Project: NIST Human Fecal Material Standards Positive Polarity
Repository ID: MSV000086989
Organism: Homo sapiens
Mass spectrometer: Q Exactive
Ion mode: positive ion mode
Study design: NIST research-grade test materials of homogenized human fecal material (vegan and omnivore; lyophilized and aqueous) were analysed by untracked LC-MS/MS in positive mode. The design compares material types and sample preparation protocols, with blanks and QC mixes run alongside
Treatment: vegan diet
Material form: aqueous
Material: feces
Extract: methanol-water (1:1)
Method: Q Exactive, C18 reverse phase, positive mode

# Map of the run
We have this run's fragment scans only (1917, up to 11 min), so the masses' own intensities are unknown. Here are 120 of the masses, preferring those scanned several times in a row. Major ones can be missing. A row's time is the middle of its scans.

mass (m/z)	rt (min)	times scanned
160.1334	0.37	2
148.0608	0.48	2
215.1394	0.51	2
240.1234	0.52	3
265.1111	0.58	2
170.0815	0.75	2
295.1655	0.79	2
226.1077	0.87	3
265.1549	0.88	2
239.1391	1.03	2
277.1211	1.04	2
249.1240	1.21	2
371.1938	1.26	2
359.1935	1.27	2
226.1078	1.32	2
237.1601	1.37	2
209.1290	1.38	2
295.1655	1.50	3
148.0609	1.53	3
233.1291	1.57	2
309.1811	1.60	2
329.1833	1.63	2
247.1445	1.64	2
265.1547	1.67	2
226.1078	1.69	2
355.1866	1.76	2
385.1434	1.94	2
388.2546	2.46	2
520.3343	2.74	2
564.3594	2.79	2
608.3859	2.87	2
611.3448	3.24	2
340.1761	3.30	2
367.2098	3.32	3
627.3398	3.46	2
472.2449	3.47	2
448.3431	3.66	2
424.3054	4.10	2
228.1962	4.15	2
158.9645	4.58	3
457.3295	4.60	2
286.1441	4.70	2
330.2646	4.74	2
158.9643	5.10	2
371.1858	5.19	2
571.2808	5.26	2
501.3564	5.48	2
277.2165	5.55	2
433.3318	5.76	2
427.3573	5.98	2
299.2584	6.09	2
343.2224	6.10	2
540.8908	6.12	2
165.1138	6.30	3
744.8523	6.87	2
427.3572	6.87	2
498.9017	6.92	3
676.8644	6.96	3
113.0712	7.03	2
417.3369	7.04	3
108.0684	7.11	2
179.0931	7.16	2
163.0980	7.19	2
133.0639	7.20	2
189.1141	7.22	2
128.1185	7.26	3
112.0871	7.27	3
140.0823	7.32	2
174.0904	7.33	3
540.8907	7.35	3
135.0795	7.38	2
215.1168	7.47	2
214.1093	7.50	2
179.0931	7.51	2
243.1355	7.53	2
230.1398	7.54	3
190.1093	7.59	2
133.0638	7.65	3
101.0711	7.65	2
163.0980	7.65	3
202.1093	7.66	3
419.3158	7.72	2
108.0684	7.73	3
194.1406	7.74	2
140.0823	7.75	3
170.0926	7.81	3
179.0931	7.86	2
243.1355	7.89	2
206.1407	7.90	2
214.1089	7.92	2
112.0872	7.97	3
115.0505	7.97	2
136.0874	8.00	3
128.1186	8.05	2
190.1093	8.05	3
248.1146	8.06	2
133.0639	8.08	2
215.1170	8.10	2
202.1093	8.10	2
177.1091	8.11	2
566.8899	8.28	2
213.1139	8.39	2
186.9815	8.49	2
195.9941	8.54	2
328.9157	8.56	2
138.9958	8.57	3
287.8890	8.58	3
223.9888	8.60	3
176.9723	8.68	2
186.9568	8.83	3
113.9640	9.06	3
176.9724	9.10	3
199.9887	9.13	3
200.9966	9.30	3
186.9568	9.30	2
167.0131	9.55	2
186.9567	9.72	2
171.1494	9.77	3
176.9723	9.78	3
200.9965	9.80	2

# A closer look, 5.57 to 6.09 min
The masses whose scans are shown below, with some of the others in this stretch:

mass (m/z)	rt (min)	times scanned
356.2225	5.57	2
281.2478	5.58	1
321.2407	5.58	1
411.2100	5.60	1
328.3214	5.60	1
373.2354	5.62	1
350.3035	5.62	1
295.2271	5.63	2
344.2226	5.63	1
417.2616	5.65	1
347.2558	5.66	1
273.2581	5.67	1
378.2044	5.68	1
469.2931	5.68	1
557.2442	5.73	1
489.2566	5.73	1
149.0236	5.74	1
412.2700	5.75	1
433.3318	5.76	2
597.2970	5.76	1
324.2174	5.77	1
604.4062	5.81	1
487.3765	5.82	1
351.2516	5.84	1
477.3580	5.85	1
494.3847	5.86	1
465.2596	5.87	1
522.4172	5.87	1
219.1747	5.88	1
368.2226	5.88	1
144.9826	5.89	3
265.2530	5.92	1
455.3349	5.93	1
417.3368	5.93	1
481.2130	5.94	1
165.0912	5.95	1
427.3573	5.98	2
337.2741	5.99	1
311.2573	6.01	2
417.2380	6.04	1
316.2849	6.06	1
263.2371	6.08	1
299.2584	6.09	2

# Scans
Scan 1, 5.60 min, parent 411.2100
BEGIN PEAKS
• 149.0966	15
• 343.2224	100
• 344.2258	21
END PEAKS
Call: Fragments with one fitting formula: 149.0966 C10H13O+. Ranked ion formulas (unconfirmed): C18H32N2NaO7+ 0.09.

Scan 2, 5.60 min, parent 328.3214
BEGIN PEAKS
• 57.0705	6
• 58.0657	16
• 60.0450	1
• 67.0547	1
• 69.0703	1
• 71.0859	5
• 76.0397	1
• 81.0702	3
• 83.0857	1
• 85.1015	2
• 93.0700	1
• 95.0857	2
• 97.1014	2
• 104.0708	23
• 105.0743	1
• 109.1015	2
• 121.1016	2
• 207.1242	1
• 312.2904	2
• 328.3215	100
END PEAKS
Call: Fragments: 104.0708 C4H10NO2+, 58.0657 C3H8N+. Likely carboxymethyl-hexadecyl-dimethylazanium, CCCCCCCCCCCCCCCC[N+](C)(C)CC(=O)[O-] or a close isomer (C20H41NO2, [M+H]+). (p = 0.78)

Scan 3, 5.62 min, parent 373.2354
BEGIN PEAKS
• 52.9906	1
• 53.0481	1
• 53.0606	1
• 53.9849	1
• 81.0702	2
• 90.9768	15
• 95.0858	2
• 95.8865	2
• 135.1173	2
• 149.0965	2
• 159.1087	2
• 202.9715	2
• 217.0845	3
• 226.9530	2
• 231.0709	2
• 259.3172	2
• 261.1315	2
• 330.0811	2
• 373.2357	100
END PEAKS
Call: Ion formula C21H34NaO4+; adduct and structure open. Another ion of the same compound would help confirm this.

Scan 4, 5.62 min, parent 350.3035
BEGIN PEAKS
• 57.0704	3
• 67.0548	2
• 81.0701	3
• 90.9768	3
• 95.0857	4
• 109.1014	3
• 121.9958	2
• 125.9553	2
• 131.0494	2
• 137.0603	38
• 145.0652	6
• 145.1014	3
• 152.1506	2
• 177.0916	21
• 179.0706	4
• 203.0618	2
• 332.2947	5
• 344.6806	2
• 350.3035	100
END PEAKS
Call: Comes out with scan 2, and together they fit one molecule, C20H41NO2, as [M+H]+ there and [M+Na]+ here. That would make the ion C20H41NNaO2+.

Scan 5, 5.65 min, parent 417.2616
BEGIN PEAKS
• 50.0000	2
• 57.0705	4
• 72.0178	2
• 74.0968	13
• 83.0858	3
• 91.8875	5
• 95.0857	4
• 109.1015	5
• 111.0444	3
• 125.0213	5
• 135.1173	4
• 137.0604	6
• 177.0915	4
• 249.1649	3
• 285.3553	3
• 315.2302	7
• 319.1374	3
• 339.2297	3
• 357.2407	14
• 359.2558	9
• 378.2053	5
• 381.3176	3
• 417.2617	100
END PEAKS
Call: Mass differences fit C2H4O2 to 357.2407. Assigned ions: 359.2558 C21H36NaO3+, 357.2407 C21H34NaO3+, 315.2302 C19H32NaO2+. Ion formula probably C23H38NaO5+. (p = 0.77).
Chance of each structure for C23H38O5 [M+Na]+:
  COC1CC2(CCC3(O2)C(C)CC(OC(C)=O)C2C(C)(C)CCCC23C)CO1, p=7%
  COC1OCCC12CCC1(O2)C(C)CC(OC(C)=O)C2C(C)(C)CCCC21C, p=6%
  C=C(CC(=O)C(C)CCCC1(CO)OC1CCC(C)=CCOC(C)=O)C(C)C, p=4%
  not listed, p=83%

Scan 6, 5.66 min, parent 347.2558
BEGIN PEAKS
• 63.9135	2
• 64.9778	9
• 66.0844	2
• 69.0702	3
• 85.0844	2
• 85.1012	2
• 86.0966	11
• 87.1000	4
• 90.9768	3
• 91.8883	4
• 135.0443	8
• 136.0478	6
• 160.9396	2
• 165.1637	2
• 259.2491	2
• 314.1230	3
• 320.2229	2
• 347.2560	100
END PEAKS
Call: Fragments with one fitting formula: 165.1637 C12H21+, 86.0966 C5H12N+, 85.1012 C6H13+, 69.0702 C5H9+. Commonly read as 86.0966 (leucine or isoleucine immonium), though other structures fit.

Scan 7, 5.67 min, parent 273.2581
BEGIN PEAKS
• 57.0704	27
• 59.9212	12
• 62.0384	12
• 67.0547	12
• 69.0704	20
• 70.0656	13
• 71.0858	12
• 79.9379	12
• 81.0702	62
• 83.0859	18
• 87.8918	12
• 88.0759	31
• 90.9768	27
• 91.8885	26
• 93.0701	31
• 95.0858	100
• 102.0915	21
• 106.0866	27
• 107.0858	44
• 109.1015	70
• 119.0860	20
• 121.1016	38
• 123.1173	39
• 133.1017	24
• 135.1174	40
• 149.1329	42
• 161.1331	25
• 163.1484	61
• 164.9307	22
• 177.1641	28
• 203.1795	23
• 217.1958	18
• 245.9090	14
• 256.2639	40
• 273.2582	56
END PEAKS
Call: Mass differences fit C4H8 to 217.1958. Fragments with one fitting formula: 163.1484 C12H19+, 109.1015 C8H13+, 107.0858 C8H11+, 95.0858 C7H11+, 81.0702 C6H9+.

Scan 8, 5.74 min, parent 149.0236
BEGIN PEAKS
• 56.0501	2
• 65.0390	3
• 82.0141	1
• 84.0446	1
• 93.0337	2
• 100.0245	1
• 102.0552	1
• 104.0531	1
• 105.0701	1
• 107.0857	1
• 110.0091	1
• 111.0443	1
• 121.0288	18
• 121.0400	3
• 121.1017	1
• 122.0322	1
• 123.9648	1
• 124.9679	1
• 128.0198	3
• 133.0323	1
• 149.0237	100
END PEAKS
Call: Fragments: 121.0288 C7H5O2+, 65.0390 C5H5+. Ion formula C8H5O3+; adduct and structure open. May be an in-source fragment. (p = 1.00)

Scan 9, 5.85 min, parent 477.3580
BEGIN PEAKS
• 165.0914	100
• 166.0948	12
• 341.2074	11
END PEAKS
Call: Ion formula C29H49O5+; adduct and structure open. (p = 0.96)

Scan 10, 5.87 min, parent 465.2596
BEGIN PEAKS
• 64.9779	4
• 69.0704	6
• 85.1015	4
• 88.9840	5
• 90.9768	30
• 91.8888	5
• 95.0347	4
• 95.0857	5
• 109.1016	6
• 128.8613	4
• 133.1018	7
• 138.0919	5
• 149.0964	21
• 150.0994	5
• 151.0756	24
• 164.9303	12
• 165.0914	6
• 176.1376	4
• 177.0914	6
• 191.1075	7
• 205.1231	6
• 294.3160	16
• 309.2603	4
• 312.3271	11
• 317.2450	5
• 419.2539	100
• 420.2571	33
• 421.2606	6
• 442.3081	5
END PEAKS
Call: Mass differences fit CH2O2 to 419.2539. Fragments with one fitting formula: 149.0964 C10H13O+, 133.1018 C10H13+, 109.1016 C8H13+, 69.0704 C5H9+.

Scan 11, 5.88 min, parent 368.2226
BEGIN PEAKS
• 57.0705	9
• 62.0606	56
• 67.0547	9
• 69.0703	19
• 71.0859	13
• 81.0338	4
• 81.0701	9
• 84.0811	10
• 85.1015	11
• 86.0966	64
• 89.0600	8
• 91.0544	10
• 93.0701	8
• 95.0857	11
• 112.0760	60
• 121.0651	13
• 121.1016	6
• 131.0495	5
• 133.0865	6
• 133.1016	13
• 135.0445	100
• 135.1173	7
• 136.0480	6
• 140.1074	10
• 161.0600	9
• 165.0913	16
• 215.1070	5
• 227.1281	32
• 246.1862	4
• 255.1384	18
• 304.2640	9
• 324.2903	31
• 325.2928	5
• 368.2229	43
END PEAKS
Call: Fragments: 255.1384 C17H19O2+, 135.0445 C8H7O2+, 112.0760 C6H10NO+, 86.0966 C5H12N+, 69.0703 C5H9+, 62.0606 C2H8NO+. Ion formula C23H30NO3+; adduct and structure open. (p = 0.99) Likely class: Benzodioxoles.

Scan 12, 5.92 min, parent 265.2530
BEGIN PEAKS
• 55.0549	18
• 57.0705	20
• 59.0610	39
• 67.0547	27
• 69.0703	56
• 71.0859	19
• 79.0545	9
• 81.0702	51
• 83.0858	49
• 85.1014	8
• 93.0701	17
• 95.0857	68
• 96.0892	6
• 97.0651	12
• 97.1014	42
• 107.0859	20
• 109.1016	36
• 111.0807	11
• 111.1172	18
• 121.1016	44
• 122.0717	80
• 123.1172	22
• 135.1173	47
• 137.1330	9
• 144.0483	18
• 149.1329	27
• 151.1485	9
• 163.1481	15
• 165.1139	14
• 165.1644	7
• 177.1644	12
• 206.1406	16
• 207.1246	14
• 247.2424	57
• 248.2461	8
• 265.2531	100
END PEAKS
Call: Mass differences fit H2O to 247.2424. Assigned product ions: 247.2424 C18H31+, 95.0857 C7H11+, 69.0703 C5H9+. Ion formula C18H33O+; adduct and structure open. (p = 1.00) Likely class: Fatty Acyls.

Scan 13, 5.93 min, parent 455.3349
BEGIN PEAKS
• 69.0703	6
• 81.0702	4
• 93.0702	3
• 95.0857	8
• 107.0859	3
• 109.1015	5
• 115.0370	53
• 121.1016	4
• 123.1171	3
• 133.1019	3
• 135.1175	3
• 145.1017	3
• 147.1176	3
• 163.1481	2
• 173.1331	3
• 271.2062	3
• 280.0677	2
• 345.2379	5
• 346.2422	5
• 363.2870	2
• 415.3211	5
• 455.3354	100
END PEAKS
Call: Likely formula C24H48O6 ([M+Na]+, ion C24H48NaO6+). (p = 0.93) Likely class: Fatty Acyls. This scan alone may not settle the call.

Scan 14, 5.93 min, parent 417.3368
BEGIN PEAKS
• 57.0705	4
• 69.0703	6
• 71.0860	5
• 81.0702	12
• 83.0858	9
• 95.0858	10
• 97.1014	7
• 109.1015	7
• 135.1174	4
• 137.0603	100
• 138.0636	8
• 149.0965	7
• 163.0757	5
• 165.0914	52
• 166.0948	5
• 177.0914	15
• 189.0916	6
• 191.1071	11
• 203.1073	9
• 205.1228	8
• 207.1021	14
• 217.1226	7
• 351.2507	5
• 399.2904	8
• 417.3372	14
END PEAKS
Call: Assigned product ions: 165.0914 C10H13O2+, 137.0603 C8H9O2+. Ion formula C27H45O3+; adduct and structure open. (p = 0.99)

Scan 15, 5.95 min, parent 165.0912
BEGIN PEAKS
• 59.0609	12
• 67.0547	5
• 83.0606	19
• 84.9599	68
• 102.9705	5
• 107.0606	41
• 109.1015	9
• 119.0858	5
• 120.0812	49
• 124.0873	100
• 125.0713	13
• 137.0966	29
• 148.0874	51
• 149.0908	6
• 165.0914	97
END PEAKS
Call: Mass differences fit CO to 137.0966. Fragments with one fitting formula: 148.0874 C8H10N3+, 137.0966 C9H13O+, 124.0873 C6H10N3+, 120.0812 C8H10N+, 107.0606 C6H7N2+. Commonly read as 120.0812 (phenylalanine immonium), though other structures fit.

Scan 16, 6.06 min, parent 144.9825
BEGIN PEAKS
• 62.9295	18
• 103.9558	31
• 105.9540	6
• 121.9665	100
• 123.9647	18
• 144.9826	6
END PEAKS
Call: Reads as inorganic or metal-containing ion. (p = 0.80)

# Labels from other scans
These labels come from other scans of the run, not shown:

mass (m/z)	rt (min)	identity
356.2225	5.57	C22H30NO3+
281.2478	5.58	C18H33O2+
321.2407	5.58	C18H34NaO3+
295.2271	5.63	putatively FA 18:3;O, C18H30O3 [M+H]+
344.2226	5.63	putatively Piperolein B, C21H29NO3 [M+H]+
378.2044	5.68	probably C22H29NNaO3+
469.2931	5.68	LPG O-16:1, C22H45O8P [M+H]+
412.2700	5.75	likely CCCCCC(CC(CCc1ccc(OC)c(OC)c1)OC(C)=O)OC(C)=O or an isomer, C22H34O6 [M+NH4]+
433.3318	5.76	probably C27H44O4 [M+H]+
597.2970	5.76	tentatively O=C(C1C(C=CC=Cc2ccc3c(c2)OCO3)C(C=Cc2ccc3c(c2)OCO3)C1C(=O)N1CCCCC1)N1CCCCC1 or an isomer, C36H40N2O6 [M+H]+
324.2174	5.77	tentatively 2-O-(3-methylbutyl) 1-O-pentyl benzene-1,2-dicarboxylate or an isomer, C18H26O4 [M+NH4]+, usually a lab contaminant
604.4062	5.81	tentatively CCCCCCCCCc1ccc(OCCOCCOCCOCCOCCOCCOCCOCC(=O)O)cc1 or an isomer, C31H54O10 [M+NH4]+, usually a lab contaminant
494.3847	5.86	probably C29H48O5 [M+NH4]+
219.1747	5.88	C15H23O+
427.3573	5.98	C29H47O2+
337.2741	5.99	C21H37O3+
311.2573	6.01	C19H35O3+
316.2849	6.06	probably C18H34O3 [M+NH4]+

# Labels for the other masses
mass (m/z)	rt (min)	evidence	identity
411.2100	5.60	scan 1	unlabelled
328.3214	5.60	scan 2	likely carboxymethyl-hexadecyl-dimethylazanium or an isomer, C20H41NO2 [M+H]+, usually a lab contaminant
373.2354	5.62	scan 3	probably C21H34NaO4+
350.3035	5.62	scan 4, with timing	probably [M+Na]+ of the molecule that gives 328.3214 (likely carboxymethyl-hexadecyl-dimethylazanium or an isomer), usually a lab contaminant
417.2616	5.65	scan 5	tentatively C23H38NaO5+
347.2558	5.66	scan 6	unlabelled
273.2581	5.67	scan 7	unlabelled
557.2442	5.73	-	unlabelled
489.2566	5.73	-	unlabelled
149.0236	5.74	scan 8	C8H5O3+
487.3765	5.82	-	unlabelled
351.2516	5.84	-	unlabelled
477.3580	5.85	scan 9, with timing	probably [M+H]+ of the molecule that gives 494.3847 (C29H48O5)
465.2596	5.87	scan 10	unlabelled
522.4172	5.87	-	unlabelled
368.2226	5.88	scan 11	C23H30NO3+
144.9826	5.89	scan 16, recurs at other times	probably an inorganic or metal-containing ion (perhaps background, or a peak's tail)
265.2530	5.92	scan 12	C18H33O+
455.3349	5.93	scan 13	probably C24H48O6 [M+Na]+
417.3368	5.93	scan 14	C27H45O3+
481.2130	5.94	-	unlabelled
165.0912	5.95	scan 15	unlabelled
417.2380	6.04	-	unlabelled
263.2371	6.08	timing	probably [M+H-2H2O]+ of the molecule that gives 316.2849 (C18H34O3)
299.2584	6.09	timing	probably [M+H]+ of the molecule that gives 316.2849 (C18H34O3)

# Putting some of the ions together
- At 5.60 min, 2 masses probably come from one molecule, likely carboxymethyl-hexadecyl-dimethylazanium or an isomer (C20H41NO2), usually a lab contaminant: 328.3214 [M+H]+ and 350.3035 [M+Na]+.
- At 5.86 min, 2 masses probably come from one molecule, C29H48O5: 494.3847 [M+NH4]+ and 477.3580 [M+H]+.
- At 6.06 min, 3 masses probably come from one molecule, C18H34O3: 316.2849 [M+NH4]+, 299.2584 [M+H]+ and 263.2371 [M+H-2H2O]+.